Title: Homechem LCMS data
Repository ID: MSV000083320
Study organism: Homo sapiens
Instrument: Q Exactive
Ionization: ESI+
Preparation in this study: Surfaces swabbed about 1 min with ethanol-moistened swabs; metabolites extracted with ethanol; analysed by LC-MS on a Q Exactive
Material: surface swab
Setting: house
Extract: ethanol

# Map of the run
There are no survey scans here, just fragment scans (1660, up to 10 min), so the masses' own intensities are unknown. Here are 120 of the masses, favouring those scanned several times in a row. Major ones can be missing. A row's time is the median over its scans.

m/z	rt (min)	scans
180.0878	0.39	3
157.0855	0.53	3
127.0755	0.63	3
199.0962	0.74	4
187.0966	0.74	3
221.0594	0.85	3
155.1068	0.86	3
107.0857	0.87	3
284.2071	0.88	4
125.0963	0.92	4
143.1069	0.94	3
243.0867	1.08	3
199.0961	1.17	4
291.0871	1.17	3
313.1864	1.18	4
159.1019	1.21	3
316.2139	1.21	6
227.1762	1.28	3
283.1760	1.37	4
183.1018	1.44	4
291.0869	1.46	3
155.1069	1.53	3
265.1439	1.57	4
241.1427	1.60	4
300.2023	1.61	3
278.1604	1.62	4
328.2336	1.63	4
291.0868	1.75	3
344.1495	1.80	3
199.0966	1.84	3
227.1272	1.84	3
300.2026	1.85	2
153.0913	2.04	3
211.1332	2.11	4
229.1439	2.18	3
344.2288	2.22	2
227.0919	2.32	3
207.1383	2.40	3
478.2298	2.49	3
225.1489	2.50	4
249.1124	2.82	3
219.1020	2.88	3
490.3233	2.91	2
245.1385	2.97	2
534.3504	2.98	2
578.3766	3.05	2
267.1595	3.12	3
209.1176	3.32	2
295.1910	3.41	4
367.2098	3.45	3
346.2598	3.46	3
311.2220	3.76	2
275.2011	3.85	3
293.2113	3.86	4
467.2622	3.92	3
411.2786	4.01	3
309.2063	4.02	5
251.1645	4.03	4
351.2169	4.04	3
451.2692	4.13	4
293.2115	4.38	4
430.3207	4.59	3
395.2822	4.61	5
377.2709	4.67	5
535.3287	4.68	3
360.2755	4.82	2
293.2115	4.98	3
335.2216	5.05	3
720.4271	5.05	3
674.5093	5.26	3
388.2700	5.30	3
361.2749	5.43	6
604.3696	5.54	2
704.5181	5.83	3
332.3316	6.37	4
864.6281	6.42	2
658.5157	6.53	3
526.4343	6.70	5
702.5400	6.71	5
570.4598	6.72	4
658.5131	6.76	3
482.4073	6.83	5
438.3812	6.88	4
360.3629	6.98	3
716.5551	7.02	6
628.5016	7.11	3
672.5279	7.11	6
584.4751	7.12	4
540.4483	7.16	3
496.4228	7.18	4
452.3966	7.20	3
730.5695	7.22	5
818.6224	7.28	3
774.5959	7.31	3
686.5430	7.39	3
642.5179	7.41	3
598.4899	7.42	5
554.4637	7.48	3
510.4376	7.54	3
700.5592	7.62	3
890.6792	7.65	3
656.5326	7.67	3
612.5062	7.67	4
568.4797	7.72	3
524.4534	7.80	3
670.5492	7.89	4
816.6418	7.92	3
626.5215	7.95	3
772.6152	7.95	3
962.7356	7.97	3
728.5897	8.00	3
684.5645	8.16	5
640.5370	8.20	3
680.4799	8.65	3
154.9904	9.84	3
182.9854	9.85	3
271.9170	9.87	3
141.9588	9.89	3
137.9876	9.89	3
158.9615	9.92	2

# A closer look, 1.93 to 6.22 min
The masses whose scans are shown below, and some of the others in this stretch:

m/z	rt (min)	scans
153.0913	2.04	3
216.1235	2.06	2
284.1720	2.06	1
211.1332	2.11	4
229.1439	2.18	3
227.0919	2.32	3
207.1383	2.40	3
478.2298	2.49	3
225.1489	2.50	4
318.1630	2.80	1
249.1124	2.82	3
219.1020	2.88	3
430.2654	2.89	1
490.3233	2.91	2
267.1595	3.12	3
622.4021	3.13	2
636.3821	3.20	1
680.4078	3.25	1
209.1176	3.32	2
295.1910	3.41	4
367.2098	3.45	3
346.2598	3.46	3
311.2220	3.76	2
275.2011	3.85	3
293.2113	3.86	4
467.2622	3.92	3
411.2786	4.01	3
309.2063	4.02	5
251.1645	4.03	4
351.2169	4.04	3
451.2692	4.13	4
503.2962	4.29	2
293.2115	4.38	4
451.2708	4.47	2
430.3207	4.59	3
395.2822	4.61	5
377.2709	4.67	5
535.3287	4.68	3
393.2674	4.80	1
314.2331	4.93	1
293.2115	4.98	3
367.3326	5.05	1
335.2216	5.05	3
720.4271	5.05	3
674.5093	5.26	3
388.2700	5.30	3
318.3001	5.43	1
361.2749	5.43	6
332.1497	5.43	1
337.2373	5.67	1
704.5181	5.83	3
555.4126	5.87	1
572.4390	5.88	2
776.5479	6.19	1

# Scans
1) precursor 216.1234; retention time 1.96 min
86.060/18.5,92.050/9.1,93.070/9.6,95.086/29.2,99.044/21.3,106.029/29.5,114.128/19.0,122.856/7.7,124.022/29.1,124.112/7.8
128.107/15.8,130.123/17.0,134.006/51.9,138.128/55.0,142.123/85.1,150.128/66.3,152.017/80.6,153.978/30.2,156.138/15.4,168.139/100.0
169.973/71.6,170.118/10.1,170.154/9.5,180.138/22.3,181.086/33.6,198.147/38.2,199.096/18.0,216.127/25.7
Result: The ion is C10H18NO4+.

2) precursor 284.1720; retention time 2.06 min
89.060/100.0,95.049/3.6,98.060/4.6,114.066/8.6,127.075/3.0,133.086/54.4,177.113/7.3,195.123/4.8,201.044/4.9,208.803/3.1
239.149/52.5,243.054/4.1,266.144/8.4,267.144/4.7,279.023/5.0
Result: Likely formula C11H22O7 ([M+NH4]+, ion C11H26NO7+). (p = 0.98).
Ranked candidates for C11H22O7 [M+NH4]+:
  O=COCCOCCOCCOCCOCCO (in silico) (21%)
  none of these (79%)
Fragment ions:
  m/z 89.060 C4H9O2+
  m/z 133.086 C6H13O3+
  m/z 177.113 C8H17O4+
  m/z 195.123 C8H19O5+
  m/z 239.149 C10H23O6+
  m/z 267.144 C11H23O7+

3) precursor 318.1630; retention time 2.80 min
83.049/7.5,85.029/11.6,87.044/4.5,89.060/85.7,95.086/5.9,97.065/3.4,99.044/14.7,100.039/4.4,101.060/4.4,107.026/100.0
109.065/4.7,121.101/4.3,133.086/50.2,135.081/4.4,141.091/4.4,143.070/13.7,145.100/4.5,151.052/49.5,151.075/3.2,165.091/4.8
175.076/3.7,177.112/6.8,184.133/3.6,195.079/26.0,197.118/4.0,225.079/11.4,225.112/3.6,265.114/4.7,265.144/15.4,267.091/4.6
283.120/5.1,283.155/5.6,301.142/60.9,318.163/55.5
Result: By mass alone: 133.086 C6H13O3+, 99.044 C5H7O2+, 95.086 C7H11+, 89.060 C4H9O2+, 85.029 C4H5O2+, 83.049 C5H7O+. Commonly read as 133.086 (polyethylene glycol unit), 89.060 (polyethylene glycol unit), though other structures fit.

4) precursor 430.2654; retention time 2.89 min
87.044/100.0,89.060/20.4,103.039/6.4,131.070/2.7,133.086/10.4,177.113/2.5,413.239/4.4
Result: Likely formula C18H36O10 ([M+NH4]+, ion C18H40NO10+). (p = 1.00).
Ranked candidates for C18H36O10 [M+NH4]+:
  CC(=O)OCCOCCOCCOCCOCCOCCOCCOCCO (in silico) (19%)
  OCCOCCOCCOC=COCCOCCOCCOCCOCCO (4%)
  none of these (77%)
Fragment ions:
  m/z 87.044 C4H7O2+
  m/z 89.060 C4H9O2+
  m/z 103.039 C4H7O3+
  m/z 133.086 C6H13O3+
  m/z 413.239 C18H37O10+

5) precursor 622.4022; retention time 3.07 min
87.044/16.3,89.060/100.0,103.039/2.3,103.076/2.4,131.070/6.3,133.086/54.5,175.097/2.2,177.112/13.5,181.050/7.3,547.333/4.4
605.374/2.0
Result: Likely formula C27H56O14 ([M+NH4]+, ion C27H60NO14+). (p = 0.94).
Fragment ions:
  m/z 87.044 C4H7O2+
  m/z 89.060 C4H9O2+
  m/z 131.070 C6H11O3+
  m/z 133.086 C6H13O3+
  m/z 177.112 C8H17O4+
  m/z 181.050 C9H9O4+
  m/z 547.333 C24H51O13+

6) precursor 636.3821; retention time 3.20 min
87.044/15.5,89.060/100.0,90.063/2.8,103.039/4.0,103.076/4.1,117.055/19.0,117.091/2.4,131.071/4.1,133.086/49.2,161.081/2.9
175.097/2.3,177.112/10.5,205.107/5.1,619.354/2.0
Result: Likely formula C27H54O15 ([M+NH4]+, ion C27H58NO15+). (p = 0.98). Likely class: Carboxylic acids and derivatives.
Ranked candidates for C27H54O15 [M+NH4]+:
  O=C(O)CCOCCOCCOCCOCCOCCOCCOCCOCCOCCOCCOCCOCCO (18%)
  COC(=O)COCCOCCOCCOCCOCCOCCOCCOCCOCCOCCOCCOCCO (13%)
  O=COCCOCCOCCOCCOCCOCCOCCOCCOCCOCCOCCOCCOCCO (in silico) (5%)
  none of these (64%)
Fragment ions:
  m/z 87.044 C4H7O2+
  m/z 89.060 C4H9O2+
  m/z 103.076 C5H11O2+
  m/z 117.055 C5H9O3+
  m/z 131.071 C6H11O3+
  m/z 133.086 C6H13O3+
  m/z 177.112 C8H17O4+
  m/z 205.107 C9H17O5+

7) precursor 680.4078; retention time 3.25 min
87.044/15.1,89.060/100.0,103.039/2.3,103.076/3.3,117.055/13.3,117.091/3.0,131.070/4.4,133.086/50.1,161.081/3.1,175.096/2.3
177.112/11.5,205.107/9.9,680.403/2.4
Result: Likely formula C29H58O16 ([M+NH4]+, ion C29H62NO16+). (p = 0.84). Likely class: Carboxylic acids and derivatives.
Ranked candidates for C29H58O16 [M+NH4]+:
  O=C(O)CCOCCOCCOCCOCCOCCOCCOCCOCCOCCOCCOCCOCCOCCO (21%)
  COC(=O)COCCOCCOCCOCCOCCOCCOCCOCCOCCOCCOCCOCCOCCO (11%)
  O=COCCOCCOCCOCCOCCOCCOCCOCCOCCOCCOCCOCCOCCOCCO (in silico) (4%)
  none of these (64%)
Fragment ions:
  m/z 87.044 C4H7O2+
  m/z 89.060 C4H9O2+
  m/z 117.055 C5H9O3+
  m/z 131.070 C6H11O3+
  m/z 133.086 C6H13O3+
  m/z 177.112 C8H17O4+
  m/z 205.107 C9H17O5+
  m/z 680.403 precursor

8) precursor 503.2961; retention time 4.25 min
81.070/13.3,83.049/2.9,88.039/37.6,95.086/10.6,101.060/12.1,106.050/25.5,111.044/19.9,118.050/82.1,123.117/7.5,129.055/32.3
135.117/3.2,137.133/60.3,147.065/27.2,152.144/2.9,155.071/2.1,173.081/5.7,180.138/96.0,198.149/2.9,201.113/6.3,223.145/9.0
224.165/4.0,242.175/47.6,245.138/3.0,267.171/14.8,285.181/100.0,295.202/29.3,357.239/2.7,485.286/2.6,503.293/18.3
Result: Likely formula C24H42N2O9 ([M+H]+, ion C24H43N2O9+). (p = 0.93).
Fragment ions:
  m/z 81.070 C6H9+
  m/z 88.039 C3H6NO2+
  m/z 95.086 C7H11+
  m/z 101.060 C5H9O2+
  m/z 106.050 C3H8NO3+
  m/z 111.044 C6H7O2+
  m/z 118.050 C4H8NO3+
  m/z 123.117 C9H15+
  m/z 129.055 C6H9O3+
  m/z 137.133 C10H17+
  m/z 147.065 C6H11O4+
  m/z 173.081 C8H13O4+
  m/z 180.138 C11H18NO+
  m/z 201.113 C10H17O4+
  m/z 223.145 C12H19N2O2+
  m/z 242.175 C13H24NO3+
  m/z 267.171 C14H23N2O3+
  m/z 285.181 C14H25N2O4+
  m/z 295.202 C16H27N2O3+
  m/z 503.293 precursor

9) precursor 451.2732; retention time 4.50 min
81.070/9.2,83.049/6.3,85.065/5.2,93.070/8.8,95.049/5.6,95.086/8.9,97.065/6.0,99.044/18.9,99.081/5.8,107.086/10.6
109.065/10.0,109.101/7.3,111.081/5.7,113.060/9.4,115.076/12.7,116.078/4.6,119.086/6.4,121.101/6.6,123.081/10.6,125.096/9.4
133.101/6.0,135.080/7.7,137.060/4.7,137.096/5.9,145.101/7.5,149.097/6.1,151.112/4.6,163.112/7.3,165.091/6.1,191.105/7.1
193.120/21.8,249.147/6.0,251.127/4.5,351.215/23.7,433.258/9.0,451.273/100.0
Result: By mass alone: 165.091 C10H13O2+, 163.112 C11H15O+, 151.112 C10H15O+, 149.097 C10H13O+, 145.101 C11H13+, 137.096 C9H13O+, 135.080 C9H11O+, 133.101 C10H13+, 125.096 C8H13O+, 123.081 C8H11O+, 121.101 C9H13+, 119.086 C9H11+, 115.076 C6H11O2+, 113.060 C6H9O2+, 111.081 C7H11O+, 109.101 C8H13+, 109.065 C7H9O+, 107.086 C8H11+, 99.081 C6H11O+, 99.044 C5H7O2+, 97.065 C6H9O+, 95.086 C7H11+, 95.049 C6H7O+, 93.070 C7H9+, 85.065 C5H9O+, 83.049 C5H7O+, 81.070 C6H9+.

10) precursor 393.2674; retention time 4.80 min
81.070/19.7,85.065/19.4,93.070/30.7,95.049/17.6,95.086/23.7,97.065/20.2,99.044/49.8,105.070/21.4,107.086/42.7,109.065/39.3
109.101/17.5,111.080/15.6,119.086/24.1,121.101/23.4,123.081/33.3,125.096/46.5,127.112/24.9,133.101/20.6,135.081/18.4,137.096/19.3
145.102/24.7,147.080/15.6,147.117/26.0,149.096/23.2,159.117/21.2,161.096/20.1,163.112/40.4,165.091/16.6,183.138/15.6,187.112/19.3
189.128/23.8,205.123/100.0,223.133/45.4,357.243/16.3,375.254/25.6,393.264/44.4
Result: Formula only (level 4): ion C20H41O5S+; adduct uncertain.
Fragment ions:
  m/z 81.070 C6H9+
  m/z 85.065 C5H9O+
  m/z 93.070 C7H9+
  m/z 95.049 C6H7O+
  m/z 95.086 C7H11+
  m/z 97.065 C6H9O+
  m/z 99.044 C5H7O2+
  m/z 105.070 C8H9+
  m/z 107.086 C8H11+
  m/z 109.065 C7H9O+
  m/z 109.101 C8H13+
  m/z 111.080 C7H11O+
  m/z 119.086 C9H11+
  m/z 121.101 C9H13+
  m/z 123.081 C8H11O+
  m/z 125.096 C8H13O+
  m/z 127.112 C8H15O+
  m/z 133.101 C10H13+
  m/z 135.081 C9H11O+
  m/z 137.096 C9H13O+
  m/z 145.102 C11H13+
  m/z 147.080 C10H11O+
  m/z 147.117 C11H15+
  m/z 149.096 C10H13O+
  m/z 159.117 C12H15+
  m/z 161.096 C11H13O+
  m/z 163.112 C11H15O+
  m/z 165.091 C10H13O2+
  m/z 183.138 C11H19O2+
  m/z 187.112 C13H15O+
  m/z 189.128 C13H17O+
  m/z 205.123 C13H17O2+
  m/z 393.264 precursor

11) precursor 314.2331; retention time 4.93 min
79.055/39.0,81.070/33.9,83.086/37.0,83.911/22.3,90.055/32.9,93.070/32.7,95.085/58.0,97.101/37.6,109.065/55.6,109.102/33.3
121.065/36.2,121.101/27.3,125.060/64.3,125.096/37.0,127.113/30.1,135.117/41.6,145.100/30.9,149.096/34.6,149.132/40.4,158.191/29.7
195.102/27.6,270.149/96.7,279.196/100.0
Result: The ion is C17H32NO4+. (p = 0.99).
Fragment ions:
  m/z 79.055 C6H7+
  m/z 81.070 C6H9+
  m/z 83.086 C6H11+
  m/z 93.070 C7H9+
  m/z 95.085 C7H11+
  m/z 97.101 C7H13+
  m/z 109.065 C7H9O+
  m/z 109.102 C8H13+
  m/z 121.065 C8H9O+
  m/z 121.101 C9H13+
  m/z 125.060 C7H9O2+
  m/z 125.096 C8H13O+
  m/z 127.113 C8H15O+
  m/z 135.117 C10H15+
  m/z 149.096 C10H13O+
  m/z 149.132 C11H17+
  m/z 158.191 C10H24N+
  m/z 279.196 C17H27O3+

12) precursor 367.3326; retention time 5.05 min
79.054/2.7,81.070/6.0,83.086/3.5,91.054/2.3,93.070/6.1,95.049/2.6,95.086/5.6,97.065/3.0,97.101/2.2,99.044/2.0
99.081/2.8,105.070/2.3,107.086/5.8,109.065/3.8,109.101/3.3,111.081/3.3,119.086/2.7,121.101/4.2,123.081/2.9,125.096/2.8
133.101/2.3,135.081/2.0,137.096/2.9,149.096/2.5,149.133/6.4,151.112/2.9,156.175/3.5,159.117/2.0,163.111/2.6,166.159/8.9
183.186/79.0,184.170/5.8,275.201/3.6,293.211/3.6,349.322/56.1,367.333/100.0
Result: The ion is C22H43N2O2+. (p = 0.98).
Fragment ions:
  m/z 81.070 C6H9+
  m/z 83.086 C6H11+
  m/z 93.070 C7H9+
  m/z 95.086 C7H11+
  m/z 107.086 C8H11+
  m/z 109.065 C7H9O+
  m/z 109.101 C8H13+
  m/z 111.081 C7H11O+
  m/z 121.101 C9H13+
  m/z 149.133 C11H17+
  m/z 156.175 C10H22N+
  m/z 166.159 C11H20N+
  m/z 183.186 C11H23N2+
  m/z 184.170 C11H22NO+
  m/z 349.322 C22H41N2O+
  m/z 367.333 precursor

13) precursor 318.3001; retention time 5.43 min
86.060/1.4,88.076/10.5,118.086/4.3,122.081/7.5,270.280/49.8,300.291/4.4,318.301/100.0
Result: The ion is C18H40NO3+. (p = 0.99).
Ranked candidates for C18H39NO3 [M+H]+:
  N,N-bis(2-hydroxyethyl)tetradecan-1-amine oxide, CCCCCCCCCCCCCC[N+]([O-])(CCO)CCO (27%)
  none of these (73%)
Fragment ions:
  m/z 88.076 C4H10NO+
  m/z 118.086 C5H12NO2+
  m/z 122.081 C4H12NO3+
  m/z 270.280 C17H36NO+
  m/z 300.291 C18H38NO2+
  m/z 318.301 precursor

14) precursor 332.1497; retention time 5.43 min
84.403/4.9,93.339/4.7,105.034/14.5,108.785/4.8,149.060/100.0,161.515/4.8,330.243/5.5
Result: The ion is C18H22NO5+. (p = 1.00).
Fragment ions:
  m/z 105.034 C7H5O+
  m/z 149.060 C9H9O2+

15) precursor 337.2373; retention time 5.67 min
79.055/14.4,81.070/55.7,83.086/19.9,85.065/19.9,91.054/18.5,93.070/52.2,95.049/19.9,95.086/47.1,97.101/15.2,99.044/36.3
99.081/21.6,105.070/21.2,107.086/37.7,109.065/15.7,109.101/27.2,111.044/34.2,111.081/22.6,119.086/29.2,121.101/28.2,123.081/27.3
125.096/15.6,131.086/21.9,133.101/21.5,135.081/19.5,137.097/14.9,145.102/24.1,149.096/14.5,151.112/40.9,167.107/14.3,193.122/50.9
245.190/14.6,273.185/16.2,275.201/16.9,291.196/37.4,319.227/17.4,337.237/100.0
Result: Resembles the [M+H]+ spectrum of 5-(1,2,4a,5-tetramethyl-7-oxo-3,4,8,8a-tetrahydro-2H-naphthalen-1-yl)-3-methylpentanoic acid (CC1=CC(=O)CC2C1(C)CCC(C)C2(C)CCC(C)CC(=O)O, m/z 321.2424); the precursor differs by +O. (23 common, 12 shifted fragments) So [M+H]+ of C20H32O4. Treat the relationship as a lead only.
Fragment ions:
  m/z 79.055 C6H7+
  m/z 81.070 C6H9+
  m/z 83.086 C6H11+
  m/z 85.065 C5H9O+
  m/z 91.054 C7H7+
  m/z 93.070 C7H9+
  m/z 95.049 C6H7O+
  m/z 95.086 C7H11+
  m/z 97.101 C7H13+
  m/z 99.044 C5H7O2+
  m/z 99.081 C6H11O+
  m/z 105.070 C8H9+
  m/z 107.086 C8H11+
  m/z 109.065 C7H9O+
  m/z 109.101 C8H13+
  m/z 111.044 C6H7O2+
  m/z 111.081 C7H11O+
  m/z 119.086 C9H11+
  m/z 121.101 C9H13+
  m/z 123.081 C8H11O+
  m/z 125.096 C8H13O+
  m/z 131.086 C10H11+
  m/z 133.101 C10H13+
  m/z 135.081 C9H11O+
  m/z 137.097 C9H13O+
  m/z 145.102 C11H13+
  m/z 149.096 C10H13O+
  m/z 151.112 C10H15O+
  m/z 167.107 C10H15O2+
  m/z 193.122 C12H17O2+
  m/z 337.237 precursor

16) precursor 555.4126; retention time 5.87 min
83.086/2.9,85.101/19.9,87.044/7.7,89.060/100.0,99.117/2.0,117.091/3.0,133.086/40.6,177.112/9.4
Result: The ion is C28H59O10+. (p = 1.00).
Fragment ions:
  m/z 85.101 C6H13+
  m/z 87.044 C4H7O2+
  m/z 89.060 C4H9O2+
  m/z 133.086 C6H13O3+
  m/z 177.112 C8H17O4+

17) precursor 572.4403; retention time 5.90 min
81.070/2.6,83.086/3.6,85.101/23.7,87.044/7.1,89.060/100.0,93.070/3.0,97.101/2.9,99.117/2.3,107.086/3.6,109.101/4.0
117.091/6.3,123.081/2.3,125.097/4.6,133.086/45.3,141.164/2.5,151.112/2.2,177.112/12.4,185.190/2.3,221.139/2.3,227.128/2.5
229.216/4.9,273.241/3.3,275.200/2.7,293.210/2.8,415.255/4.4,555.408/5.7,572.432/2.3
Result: Likely formula C28H58O10 ([M+NH4]+, ion C28H62NO10+). (p = 0.97).
Ranked candidates for C28H58O10 [M+NH4]+:
  CCCCCCCCCCOCCOCCOCCOCCOCCOCCOCCOCCOCCO (46%)
  CC(C)CCCCCCCOCCOCCOCCOCCOCCOCCOCCOCCOCCO (5%)
  none of these (49%)
Fragment ions:
  m/z 85.101 C6H13+
  m/z 87.044 C4H7O2+
  m/z 89.060 C4H9O2+
  m/z 109.101 C8H13+
  m/z 117.091 C6H13O2+
  m/z 125.097 C8H13O+
  m/z 133.086 C6H13O3+
  m/z 177.112 C8H17O4+
  m/z 229.216 C14H29O2+
  m/z 415.255 C18H39O10+
  m/z 572.432 precursor

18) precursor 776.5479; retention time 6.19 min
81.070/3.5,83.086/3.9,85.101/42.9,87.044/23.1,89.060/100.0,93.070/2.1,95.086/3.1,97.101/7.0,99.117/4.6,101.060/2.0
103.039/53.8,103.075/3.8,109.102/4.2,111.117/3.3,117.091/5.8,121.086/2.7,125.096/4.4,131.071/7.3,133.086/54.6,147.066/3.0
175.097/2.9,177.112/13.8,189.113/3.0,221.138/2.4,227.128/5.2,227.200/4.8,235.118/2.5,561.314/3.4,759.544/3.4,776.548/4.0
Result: By mass alone: 133.086 C6H13O3+, 131.071 C6H11O3+, 117.091 C6H13O2+, 103.039 C4H7O3+, 97.101 C7H13+, 89.060 C4H9O2+, 87.044 C4H7O2+, 85.101 C6H13+. Commonly read as 133.086 (polyethylene glycol unit), 89.060 (polyethylene glycol unit), though other structures fit.

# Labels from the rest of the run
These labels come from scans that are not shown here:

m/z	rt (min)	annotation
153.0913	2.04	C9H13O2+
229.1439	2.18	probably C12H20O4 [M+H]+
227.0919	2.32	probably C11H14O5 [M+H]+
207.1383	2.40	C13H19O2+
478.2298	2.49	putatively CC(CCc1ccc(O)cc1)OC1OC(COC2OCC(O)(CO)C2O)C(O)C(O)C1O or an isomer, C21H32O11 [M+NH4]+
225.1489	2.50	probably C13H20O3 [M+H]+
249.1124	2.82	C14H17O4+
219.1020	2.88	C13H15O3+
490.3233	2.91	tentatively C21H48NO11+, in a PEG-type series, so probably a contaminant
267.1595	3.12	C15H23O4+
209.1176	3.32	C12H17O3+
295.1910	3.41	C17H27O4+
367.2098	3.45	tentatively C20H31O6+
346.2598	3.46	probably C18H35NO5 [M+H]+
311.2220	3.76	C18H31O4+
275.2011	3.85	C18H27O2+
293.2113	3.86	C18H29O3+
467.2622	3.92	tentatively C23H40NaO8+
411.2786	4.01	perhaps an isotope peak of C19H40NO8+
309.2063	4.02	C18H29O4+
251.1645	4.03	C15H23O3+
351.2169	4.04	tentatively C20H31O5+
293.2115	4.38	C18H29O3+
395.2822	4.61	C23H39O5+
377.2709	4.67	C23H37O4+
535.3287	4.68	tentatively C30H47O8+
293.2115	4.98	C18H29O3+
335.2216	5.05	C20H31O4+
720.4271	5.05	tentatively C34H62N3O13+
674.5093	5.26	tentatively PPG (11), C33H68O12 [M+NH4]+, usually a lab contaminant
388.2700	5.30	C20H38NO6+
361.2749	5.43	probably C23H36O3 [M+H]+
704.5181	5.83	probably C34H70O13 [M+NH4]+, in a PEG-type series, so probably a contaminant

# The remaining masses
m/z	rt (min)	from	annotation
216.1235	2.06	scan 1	probably C10H18NO4+
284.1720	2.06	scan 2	probably C11H22O7 [M+NH4]+, in a PEG-type series, so probably a contaminant
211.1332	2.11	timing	probably [M+H-H2O]+ of the molecule that gives 229.1439 (C12H20O4)
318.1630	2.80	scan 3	not assigned
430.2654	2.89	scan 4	probably C18H36O10 [M+NH4]+
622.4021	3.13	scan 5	probably C27H56O14 [M+NH4]+, in a PEG-type series, so probably a contaminant
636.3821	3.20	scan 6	probably C27H54O15 [M+NH4]+
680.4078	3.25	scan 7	probably C29H58O16 [M+NH4]+
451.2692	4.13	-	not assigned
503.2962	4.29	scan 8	probably C24H42N2O9 [M+H]+
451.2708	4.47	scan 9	not assigned
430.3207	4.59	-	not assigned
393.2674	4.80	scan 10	C20H41O5S+
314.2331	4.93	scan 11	C17H32NO4+
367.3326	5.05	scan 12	C22H43N2O2+
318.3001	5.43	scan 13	C18H40NO3+
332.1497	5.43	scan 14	C18H22NO5+
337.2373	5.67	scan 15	probably C20H32O4 [M+H]+
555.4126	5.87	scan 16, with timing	probably [M+H]+ of the molecule that gives 572.4390 (C28H58O10), in a PEG-type series, so probably a contaminant
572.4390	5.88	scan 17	probably C28H58O10 [M+NH4]+, in a PEG-type series, so probably a contaminant
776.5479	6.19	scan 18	not assigned

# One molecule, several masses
- At 2.18 min, 2 masses probably come from one molecule, C12H20O4: 229.1439 [M+H]+ and 211.1332 [M+H-H2O]+.
- At 5.88 min, 2 masses probably come from one molecule, C28H58O10, in a PEG-type series, so probably a contaminant: 572.4390 [M+NH4]+ and 555.4126 [M+H]+.